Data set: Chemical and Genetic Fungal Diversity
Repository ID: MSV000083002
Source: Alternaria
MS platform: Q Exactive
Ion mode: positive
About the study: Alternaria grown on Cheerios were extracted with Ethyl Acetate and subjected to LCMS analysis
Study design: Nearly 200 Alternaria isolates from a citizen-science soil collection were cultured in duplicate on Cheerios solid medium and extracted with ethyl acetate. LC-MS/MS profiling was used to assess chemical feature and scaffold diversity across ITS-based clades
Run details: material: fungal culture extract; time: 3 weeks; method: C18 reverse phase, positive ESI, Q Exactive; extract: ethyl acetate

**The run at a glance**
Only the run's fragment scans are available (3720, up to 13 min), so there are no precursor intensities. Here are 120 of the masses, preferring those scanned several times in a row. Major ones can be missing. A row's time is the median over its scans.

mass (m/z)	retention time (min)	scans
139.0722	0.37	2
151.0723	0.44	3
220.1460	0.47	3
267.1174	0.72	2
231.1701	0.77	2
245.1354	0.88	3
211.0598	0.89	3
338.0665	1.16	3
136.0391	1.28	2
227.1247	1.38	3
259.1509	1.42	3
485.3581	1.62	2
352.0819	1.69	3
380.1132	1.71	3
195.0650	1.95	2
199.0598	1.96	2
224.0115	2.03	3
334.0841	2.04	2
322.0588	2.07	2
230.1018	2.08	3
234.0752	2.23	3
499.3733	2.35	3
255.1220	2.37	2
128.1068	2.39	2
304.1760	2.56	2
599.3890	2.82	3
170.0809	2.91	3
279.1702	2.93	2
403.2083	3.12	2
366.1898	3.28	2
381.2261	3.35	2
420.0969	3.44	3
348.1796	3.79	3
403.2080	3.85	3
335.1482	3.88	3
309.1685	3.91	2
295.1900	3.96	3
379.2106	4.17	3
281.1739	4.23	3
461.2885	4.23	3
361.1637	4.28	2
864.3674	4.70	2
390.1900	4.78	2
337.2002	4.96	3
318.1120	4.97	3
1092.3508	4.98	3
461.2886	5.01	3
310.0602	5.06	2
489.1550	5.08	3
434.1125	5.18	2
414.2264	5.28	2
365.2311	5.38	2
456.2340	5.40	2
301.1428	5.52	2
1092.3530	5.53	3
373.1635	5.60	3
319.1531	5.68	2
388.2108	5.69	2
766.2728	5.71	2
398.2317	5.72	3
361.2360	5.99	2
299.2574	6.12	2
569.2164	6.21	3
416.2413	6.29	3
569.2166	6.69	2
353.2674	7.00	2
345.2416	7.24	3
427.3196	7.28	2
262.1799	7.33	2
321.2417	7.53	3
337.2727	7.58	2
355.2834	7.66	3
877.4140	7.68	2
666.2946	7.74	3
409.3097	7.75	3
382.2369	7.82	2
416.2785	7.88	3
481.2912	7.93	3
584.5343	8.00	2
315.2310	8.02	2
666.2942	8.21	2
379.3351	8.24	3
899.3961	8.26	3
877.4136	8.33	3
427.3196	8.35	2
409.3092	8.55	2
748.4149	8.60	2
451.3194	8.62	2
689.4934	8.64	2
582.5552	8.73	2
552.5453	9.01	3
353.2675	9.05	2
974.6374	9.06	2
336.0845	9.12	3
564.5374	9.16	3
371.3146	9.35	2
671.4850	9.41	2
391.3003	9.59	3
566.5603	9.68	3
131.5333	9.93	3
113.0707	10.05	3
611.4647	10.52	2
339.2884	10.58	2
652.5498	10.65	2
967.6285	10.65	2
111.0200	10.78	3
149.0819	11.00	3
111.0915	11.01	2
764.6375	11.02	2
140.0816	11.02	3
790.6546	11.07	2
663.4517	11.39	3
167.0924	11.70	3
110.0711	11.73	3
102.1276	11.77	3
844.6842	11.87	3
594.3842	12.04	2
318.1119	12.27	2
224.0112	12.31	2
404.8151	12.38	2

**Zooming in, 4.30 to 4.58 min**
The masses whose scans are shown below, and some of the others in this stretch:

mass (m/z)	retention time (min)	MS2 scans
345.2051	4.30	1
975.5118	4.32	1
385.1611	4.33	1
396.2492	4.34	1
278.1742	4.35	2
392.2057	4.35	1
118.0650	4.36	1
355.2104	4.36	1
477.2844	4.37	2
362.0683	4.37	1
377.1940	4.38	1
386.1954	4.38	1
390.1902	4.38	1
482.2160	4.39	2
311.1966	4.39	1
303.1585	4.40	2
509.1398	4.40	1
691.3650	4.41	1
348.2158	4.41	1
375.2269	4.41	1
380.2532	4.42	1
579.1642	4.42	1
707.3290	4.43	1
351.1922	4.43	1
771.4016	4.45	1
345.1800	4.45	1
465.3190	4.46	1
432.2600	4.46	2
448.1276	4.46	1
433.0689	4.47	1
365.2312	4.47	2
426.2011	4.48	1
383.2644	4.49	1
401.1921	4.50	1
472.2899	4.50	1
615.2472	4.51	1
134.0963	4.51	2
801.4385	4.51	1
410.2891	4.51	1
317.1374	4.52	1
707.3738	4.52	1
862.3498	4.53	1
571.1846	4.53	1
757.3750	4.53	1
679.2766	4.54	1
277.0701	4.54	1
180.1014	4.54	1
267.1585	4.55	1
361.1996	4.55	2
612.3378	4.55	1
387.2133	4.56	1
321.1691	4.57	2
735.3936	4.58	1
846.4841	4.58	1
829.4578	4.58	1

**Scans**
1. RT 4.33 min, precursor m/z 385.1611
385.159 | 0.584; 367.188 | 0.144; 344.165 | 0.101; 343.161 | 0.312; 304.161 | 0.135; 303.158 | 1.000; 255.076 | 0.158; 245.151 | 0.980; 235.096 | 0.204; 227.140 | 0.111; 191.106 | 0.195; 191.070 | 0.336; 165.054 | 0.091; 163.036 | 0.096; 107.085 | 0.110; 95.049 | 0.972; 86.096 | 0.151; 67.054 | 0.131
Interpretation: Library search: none. No formula scored well. Small ions: 107.085 C8H11+, 95.049 C6H7O+, 86.096 C5H12N+, 67.054 C5H7+. Commonly read as 86.096 (leucine or isoleucine immonium), though other structures fit.

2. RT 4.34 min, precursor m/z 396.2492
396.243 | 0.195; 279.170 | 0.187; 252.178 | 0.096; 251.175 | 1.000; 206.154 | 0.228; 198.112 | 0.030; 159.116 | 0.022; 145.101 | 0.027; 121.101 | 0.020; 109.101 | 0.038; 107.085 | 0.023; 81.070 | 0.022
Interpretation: Tentative composition C20H34N3O5+.
Peak formulas, by exact mass: 206.154 C13H20NO+ | 251.175 C14H23N2O2+ | 279.170 C15H23N2O3+

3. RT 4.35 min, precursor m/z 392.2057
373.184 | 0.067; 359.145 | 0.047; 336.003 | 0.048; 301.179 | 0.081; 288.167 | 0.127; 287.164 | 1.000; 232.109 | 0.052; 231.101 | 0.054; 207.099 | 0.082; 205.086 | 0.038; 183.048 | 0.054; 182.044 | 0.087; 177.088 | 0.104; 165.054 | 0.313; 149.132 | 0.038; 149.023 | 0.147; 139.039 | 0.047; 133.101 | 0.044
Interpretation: Tentative composition C21H30NO6+.
Peak formulas, by exact mass: 133.101 C10H13+ | 139.039 C7H7O3+ | 149.023 C8H5O3+ | 165.054 C9H9O3+ | 182.044 C8H8NO4+ | 231.101 C14H15O3+ | 287.164 C18H23O3+ | 301.179 C19H25O3+ loss of C2H5NO3

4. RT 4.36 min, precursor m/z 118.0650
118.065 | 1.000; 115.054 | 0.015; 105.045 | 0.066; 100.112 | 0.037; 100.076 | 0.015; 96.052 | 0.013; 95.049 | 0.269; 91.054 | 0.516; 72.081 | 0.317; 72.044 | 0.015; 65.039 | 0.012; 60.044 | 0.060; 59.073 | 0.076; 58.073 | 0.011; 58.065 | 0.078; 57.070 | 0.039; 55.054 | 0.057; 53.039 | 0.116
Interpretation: Tentative composition C8H8N+.

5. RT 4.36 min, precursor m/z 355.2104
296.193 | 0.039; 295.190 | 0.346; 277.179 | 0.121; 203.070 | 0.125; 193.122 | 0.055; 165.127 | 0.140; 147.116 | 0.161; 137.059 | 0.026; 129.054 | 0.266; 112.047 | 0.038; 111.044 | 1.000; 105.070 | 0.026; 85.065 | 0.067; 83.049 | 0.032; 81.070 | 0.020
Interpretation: C19H31O6+; most likely C19H30O6 as [M+H]+. No structure assigned.
Peak formulas, by exact mass: 85.065 C5H9O+ | 111.044 C6H7O2+ | 129.054 C6H9O3+ | 147.116 C11H15+ | 165.127 C11H17O+ | 193.122 C12H17O2+ | 277.179 C17H25O3+ loss of C2H6O3 | 295.190 C17H27O4+ loss of C2H4O2

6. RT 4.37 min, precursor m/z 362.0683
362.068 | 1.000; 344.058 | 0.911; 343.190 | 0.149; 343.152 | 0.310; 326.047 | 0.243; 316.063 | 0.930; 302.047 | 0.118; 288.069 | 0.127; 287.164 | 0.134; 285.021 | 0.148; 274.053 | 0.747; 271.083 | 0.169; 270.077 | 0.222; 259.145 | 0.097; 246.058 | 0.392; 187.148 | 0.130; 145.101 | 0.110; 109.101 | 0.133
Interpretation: Probably not a sample metabolite as such: iron adduct ion, FeC16H20NO5+.

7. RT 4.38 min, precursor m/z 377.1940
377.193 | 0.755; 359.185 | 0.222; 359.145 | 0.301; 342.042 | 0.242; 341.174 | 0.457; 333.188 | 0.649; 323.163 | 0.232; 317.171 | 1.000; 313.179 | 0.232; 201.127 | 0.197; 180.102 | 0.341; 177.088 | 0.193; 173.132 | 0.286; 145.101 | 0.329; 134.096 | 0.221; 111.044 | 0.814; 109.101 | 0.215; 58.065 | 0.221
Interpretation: C21H29O6+; most likely C21H28O6 as [M+H]+. No structure assigned. This scan alone may not settle the call.
Peak formulas, by exact mass: 109.101 C8H13+ | 111.044 C6H7O2+ | 145.101 C11H13+ | 173.132 C13H17+ | 201.127 C14H17O+ | 313.179 C20H25O3+ loss of CH2O2 + H2O | 323.163 C21H23O3+ loss of 3 H2O | 341.174 C21H25O4+ loss of 2 H2O | 359.185 C21H27O5+ loss of H2O | 377.193 C21H29O6+ (precursor)
Structure candidates for C21H28O6 [M+H]+, most likely first: CC1CC2=C(CC3C(C)(CCC4(O)C(C)(C)C5OC5C(=O)C34C)O2)C(=O)O1, p=0.13 | CC(=CCCC(C)C1=CCC2(C)OC3=C(CC12)C(=O)C(O)CC3O)C(=O)O (in silico), p=0.03 | not listed, p=0.84

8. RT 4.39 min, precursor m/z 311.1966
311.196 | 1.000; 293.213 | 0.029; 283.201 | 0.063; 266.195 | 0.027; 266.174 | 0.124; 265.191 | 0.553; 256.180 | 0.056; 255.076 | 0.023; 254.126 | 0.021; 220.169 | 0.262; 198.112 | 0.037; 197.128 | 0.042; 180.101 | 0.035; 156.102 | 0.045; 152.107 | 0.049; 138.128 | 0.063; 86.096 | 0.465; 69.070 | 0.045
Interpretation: Tentative composition C16H27N2O4+. This scan alone may not settle the call.
Peak formulas, by exact mass: 69.070 C5H9+ | 86.096 C5H12N+ | 138.128 C9H16N+ | 152.107 C9H14NO+ | 156.102 C8H14NO2+ | 180.101 C10H14NO2+ | 197.128 C10H17N2O2+ | 198.112 C10H16NO3+ | 220.169 C14H22NO+ loss of C2H5NO3 | 265.191 C15H25N2O2+ loss of CH2O2 | 266.174 C15H24NO3+ loss of CH3NO | 283.201 C15H27N2O3+ loss of CO | 311.196 C16H27N2O4+ (precursor)

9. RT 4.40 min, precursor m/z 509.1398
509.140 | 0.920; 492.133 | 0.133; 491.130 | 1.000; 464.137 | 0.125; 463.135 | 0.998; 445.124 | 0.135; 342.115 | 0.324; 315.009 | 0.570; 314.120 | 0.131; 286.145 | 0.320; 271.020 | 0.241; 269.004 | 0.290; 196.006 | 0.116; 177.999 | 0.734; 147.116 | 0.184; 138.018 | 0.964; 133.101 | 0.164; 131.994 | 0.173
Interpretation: C25H26NaO10+; most likely C25H26O10 as [M+Na]+. No structure assigned. This scan alone may not settle the call.
Peak formulas, by exact mass: 133.101 C10H13+ | 147.116 C11H15+ | 271.020 C12H8NaO6+ | 315.009 C13H8NaO8+ | 445.124 C24H22NaO7+ loss of CH2O2 + H2O | 463.135 C24H24NaO8+ loss of CH2O2 | 491.130 C25H24NaO9+ loss of H2O | 509.140 C25H26NaO10+ (precursor)

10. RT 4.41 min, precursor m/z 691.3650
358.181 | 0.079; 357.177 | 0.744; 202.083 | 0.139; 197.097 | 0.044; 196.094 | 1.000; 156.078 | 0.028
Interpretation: Tentative composition C36H52N4NaO8+. Likely class: Carboxylic acids and derivatives.
Peak formulas, by exact mass: 196.094 C8H15NNaO3+ | 202.083 C10H13NNaO2+

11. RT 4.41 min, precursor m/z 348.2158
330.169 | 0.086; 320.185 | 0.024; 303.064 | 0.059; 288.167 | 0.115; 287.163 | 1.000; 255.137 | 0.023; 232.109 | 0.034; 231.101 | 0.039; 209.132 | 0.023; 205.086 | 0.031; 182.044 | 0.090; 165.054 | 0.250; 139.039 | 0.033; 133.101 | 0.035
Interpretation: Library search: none. Candidate ion formulas, none certain: C20H30NO4+ 0.57. If C20H30NO4+: assigned product ions: 287.163 C18H23O3+, 182.044 C8H8NO4+, 165.054 C9H9O3+.

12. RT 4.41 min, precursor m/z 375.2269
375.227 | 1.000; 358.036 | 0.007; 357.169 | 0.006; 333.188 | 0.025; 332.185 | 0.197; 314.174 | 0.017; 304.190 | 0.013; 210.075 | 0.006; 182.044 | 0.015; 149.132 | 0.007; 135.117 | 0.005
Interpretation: Tentative composition C21H31N2O4+. Another ion of the same compound would help confirm this.
Peak formulas, by exact mass: 182.044 C8H8NO4+ | 304.190 C18H26NO3+ loss of C3H5NO | 314.174 C19H24NO3+ loss of C2H7NO | 332.185 C19H26NO4+ loss of C2H5N | 375.227 C21H31N2O4+ (precursor)

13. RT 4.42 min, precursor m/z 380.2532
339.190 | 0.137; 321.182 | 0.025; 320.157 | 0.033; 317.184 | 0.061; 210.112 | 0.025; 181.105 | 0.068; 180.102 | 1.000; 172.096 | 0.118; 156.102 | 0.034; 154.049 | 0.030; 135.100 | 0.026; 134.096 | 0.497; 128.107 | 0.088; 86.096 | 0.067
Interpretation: Tentative composition C20H34N3O4+.
Peak formulas, by exact mass: 86.096 C5H12N+ | 128.107 C7H14NO+ | 134.096 C9H12N+ | 172.096 C8H14NO3+ | 180.102 C10H14NO2+ | 317.184 C18H25N2O3+

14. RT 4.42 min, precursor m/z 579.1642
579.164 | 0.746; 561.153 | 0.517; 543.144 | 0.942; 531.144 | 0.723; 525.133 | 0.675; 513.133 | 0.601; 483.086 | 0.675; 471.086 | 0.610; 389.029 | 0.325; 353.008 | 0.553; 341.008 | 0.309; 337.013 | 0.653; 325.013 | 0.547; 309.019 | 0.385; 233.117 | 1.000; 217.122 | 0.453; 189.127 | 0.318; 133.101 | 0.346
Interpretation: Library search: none. Candidate ion formulas, none certain: C34H27O9+ 0.89. If C34H27O9+: fragment formulas: 561.153 C34H25O8+, 543.144 C34H23O7+, 531.144 C33H23O7+, 525.133 C34H21O6+, 513.133 C33H21O6+, 233.117 C14H17O3+, 217.122 C14H17O2+, 133.101 C10H13+. Mass differences fit H2O to 561.153, 2 H2O to 543.144, 3 H2O to 525.133.

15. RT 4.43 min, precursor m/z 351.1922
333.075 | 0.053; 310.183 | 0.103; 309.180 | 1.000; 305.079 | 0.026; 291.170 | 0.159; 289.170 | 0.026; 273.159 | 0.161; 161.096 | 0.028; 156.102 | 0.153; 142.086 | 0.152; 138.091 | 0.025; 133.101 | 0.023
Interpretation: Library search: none. No formula scored well. Small ions: 156.102 C8H14NO2+, 142.086 C7H12NO2+.

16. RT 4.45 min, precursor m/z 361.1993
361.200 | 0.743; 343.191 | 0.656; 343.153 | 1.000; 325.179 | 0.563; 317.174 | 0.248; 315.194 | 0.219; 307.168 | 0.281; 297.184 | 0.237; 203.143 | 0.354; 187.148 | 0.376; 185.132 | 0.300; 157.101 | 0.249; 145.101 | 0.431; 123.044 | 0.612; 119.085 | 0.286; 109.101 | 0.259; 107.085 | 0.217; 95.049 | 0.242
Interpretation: C21H29O5+; most likely C21H28O5 as [M+H]+. No structure assigned.
Peak formulas, by exact mass: 95.049 C6H7O+ | 107.085 C8H11+ | 109.101 C8H13+ | 119.085 C9H11+ | 123.044 C7H7O2+ | 145.101 C11H13+ | 157.101 C12H13+ | 185.132 C14H17+ | 187.148 C14H19+ | 203.143 C14H19O+ | 297.184 C20H25O2+ loss of CH2O2 + H2O | 307.168 C21H23O2+ loss of 3 H2O | 315.194 C20H27O3+ loss of CH2O2 | 317.174 C19H25O4+ loss of C2H4O | 325.179 C21H25O3+ loss of 2 H2O | 343.191 C21H27O4+ loss of H2O | 361.200 C21H29O5+ (precursor)

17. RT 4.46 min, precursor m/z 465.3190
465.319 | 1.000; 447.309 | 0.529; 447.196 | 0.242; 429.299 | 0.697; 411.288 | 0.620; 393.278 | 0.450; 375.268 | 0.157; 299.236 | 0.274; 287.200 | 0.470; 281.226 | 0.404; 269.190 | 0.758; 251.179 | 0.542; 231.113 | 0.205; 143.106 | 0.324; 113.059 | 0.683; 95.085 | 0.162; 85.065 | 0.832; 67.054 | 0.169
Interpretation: C27H45O6+; most likely C27H44O6 as [M+H]+. No structure assigned.
Peak formulas, by exact mass: 67.054 C5H7+ | 85.065 C5H9O+ | 95.085 C7H11+ | 113.059 C6H9O2+ | 143.106 C8H15O2+ | 251.179 C19H23+ | 287.200 C19H27O2+ | 299.236 C21H31O+ | 375.268 C27H35O+ | 393.278 C27H37O2+ | 411.288 C27H39O3+ loss of 3 H2O | 429.299 C27H41O4+ loss of 2 H2O | 447.309 C27H43O5+ loss of H2O | 465.319 C27H45O6+ (precursor)

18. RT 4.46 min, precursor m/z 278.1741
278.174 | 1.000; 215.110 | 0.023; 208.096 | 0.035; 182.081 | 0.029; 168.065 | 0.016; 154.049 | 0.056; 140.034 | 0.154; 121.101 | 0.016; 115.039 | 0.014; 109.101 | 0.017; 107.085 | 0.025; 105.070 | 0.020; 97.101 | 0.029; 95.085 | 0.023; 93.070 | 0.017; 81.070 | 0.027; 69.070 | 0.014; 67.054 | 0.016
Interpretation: C16H24NO3+; most likely C16H23NO3 as [M+H]+. No structure assigned.
Peak formulas, by exact mass: 67.054 C5H7+ | 69.070 C5H9+ | 81.070 C6H9+ | 93.070 C7H9+ | 95.085 C7H11+ | 97.101 C7H13+ | 105.070 C8H9+ | 107.085 C8H11+ | 109.101 C8H13+ | 115.039 C5H7O3+ | 121.101 C9H13+ | 140.034 C6H6NO3+ | 154.049 C7H8NO3+ | 168.065 C8H10NO3+ | 182.081 C9H12NO3+ loss of C7H12 | 208.096 C11H14NO3+ loss of C5H10 | 278.174 C16H24NO3+ (precursor)
Structure candidates for C16H23NO3 [M+H]+, most likely first: Cordypyridone B, C=CC1(C)CC(C)CC(C)C1c1c(O)ccn(O)c1=O, p=0.33 | CC1CC(C)C2c3c(ccn(O)c3=O)OC(C)C2(C)C1, p=0.16 | C=CCC1CC(C)CC(C)C1c1c(O)ccn(O)c1=O, p=0.12 | Hypocrellutin A, CC1CC(C)C2c3c(ccn(O)c3=O)OC(C)(C1)C2C, p=0.10 | not listed, p=0.29

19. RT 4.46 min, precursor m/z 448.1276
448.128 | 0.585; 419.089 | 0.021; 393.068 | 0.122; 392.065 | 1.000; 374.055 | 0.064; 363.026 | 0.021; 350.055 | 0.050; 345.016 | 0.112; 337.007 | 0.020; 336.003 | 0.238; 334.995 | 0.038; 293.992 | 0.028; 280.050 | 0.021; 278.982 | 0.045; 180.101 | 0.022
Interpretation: Likely metal adduct ion.

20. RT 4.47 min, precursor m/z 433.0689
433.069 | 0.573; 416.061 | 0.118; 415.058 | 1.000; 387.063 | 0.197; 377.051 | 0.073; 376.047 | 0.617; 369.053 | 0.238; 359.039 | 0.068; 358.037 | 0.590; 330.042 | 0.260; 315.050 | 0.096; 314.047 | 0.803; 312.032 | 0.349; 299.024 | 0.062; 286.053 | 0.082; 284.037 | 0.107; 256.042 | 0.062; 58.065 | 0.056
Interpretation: Probably not a sample metabolite as such: iron adduct ion, FeC18H21N2O7+.

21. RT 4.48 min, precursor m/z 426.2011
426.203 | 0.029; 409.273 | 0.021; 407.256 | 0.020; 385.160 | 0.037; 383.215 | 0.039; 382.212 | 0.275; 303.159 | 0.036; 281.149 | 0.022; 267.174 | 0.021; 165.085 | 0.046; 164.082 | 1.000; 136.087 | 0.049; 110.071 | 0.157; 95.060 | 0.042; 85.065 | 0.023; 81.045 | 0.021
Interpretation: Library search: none. Candidate ion formulas, none certain: C23H28N3O5+ 0.58. The first would be C23H27N3O5 as [M+H]+. If C23H28N3O5+: peaks explained: 382.212 C22H28N3O3+, 164.082 C8H10N3O+, 136.087 C7H10N3+, 110.071 C5H8N3+, 95.060 C5H7N2+. Mass differences fit CO2 to 382.212.

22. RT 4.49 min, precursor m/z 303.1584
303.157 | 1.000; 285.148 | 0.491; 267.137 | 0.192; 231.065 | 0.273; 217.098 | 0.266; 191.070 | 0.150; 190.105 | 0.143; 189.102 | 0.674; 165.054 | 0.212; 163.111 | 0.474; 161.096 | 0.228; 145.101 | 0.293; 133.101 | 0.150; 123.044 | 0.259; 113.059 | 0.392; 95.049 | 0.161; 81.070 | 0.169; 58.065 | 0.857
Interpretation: The ion is C18H23O4+.
Peak formulas, by exact mass: 81.070 C6H9+ | 95.049 C6H7O+ | 113.059 C6H9O2+ | 123.044 C7H7O2+ | 133.101 C10H13+ | 145.101 C11H13+ | 161.096 C11H13O+ | 163.111 C11H15O+ | 165.054 C9H9O3+ | 191.070 C11H11O3+ | 231.065 C13H11O4+ loss of C5H12 | 267.137 C18H19O2+ loss of 2 H2O | 285.148 C18H21O3+ loss of H2O | 303.157 C18H23O4+ (precursor)

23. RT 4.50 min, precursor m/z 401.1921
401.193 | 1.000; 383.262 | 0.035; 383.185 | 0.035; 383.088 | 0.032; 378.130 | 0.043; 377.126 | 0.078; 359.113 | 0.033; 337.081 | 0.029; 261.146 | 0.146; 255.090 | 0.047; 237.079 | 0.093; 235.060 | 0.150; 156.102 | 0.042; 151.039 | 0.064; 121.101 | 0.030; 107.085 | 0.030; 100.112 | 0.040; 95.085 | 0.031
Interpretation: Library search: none. No formula scored well. Small ions: 156.102 C8H14NO2+, 121.101 C9H13+, 107.085 C8H11+, 100.112 C6H14N+, 95.085 C7H11+.

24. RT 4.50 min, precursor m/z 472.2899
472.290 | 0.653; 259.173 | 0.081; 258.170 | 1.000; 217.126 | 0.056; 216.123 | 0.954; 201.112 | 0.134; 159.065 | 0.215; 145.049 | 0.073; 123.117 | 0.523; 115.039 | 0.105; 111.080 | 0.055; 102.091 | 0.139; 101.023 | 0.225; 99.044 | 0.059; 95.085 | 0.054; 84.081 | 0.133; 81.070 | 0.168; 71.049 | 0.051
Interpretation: Tentative composition C24H42NO8+. This scan alone may not settle the call.
Peak formulas, by exact mass: 71.049 C4H7O+ | 81.070 C6H9+ | 84.081 C5H10N+ | 95.085 C7H11+ | 99.044 C5H7O2+ | 101.023 C4H5O3+ | 102.091 C5H12NO+ | 111.080 C7H11O+ | 115.039 C5H7O3+ | 123.117 C9H15+ | 145.049 C6H9O4+ | 159.065 C7H11O4+ | 201.112 C10H17O4+ | 216.123 C10H18NO4+ | 258.170 C13H24NO4+ | 472.290 C24H42NO8+ (precursor)

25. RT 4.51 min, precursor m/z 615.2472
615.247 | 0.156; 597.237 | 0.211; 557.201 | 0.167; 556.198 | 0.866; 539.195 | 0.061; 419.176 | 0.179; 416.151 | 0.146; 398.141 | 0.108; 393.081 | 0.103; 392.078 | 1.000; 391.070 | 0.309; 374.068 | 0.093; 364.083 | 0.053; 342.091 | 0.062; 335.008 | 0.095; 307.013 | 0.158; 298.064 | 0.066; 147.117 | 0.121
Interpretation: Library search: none. Candidate ion formulas, none certain: C38H35N2O6+ 0.70; C30H39N4O8S+ 0.25. The first would be C38H34N2O6 as [M+H]+. If C38H35N2O6+: fragments: 597.237 C38H33N2O5+, 539.195 C35H27N2O4+, 419.176 C28H23N2O2+, 147.117 C11H15+. Mass differences fit H2O to 597.237.

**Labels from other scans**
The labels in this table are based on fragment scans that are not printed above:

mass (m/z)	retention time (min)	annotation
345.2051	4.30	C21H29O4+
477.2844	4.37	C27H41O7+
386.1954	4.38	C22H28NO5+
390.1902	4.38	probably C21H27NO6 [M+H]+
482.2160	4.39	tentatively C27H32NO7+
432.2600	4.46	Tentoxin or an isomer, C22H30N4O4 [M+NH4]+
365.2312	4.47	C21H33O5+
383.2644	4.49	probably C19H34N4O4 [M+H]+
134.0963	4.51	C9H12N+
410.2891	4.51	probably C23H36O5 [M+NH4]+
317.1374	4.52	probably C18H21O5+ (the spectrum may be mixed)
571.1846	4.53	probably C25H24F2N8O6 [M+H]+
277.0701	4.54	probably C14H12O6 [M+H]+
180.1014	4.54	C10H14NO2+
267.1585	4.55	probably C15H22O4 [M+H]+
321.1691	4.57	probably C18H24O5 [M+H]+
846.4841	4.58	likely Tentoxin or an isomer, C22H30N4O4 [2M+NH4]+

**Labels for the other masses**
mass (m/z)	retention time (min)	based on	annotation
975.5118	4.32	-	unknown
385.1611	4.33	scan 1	unknown
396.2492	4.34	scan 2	tentatively C20H34N3O5+
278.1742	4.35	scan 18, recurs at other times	probably C16H23NO3 [M+H]+ (perhaps background, or a peak's tail)
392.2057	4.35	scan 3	tentatively C21H30NO6+
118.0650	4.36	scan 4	tentatively C8H8N+
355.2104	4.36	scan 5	probably C19H30O6 [M+H]+
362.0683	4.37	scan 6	probably an iron adduct ion
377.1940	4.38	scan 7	probably C21H28O6 [M+H]+
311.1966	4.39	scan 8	tentatively C16H27N2O4+
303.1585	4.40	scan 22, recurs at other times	C18H23O4+ (perhaps background, or a peak's tail)
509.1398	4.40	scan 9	probably C25H26O10 [M+Na]+
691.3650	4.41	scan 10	tentatively C36H52N4NaO8+
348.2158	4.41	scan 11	unknown
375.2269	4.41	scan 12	tentatively C21H31N2O4+
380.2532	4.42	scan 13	tentatively C20H34N3O4+
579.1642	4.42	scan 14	unknown
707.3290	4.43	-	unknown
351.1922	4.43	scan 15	unknown
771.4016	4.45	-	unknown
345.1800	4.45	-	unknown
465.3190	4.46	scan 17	probably C27H44O6 [M+H]+
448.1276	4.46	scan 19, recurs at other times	probably a metal adduct ion (perhaps background, or a peak's tail)
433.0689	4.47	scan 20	probably an iron adduct ion
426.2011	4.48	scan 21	unknown
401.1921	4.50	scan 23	unknown
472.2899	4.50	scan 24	tentatively C24H42NO8+
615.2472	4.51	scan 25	unknown
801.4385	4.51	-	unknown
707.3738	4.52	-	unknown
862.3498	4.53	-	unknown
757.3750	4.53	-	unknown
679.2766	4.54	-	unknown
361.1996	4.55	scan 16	probably C21H28O5 [M+H]+
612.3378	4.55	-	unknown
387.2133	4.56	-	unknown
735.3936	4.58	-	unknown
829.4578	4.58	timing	probably [2M+H]+ of the molecule that gives 846.4841 (likely Tentoxin or an isomer)

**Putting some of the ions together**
- At 4.58 min, 2 masses probably come from one molecule, likely Tentoxin or an isomer (C22H30N4O4): 846.4841 [2M+NH4]+ and 829.4578 [2M+H]+.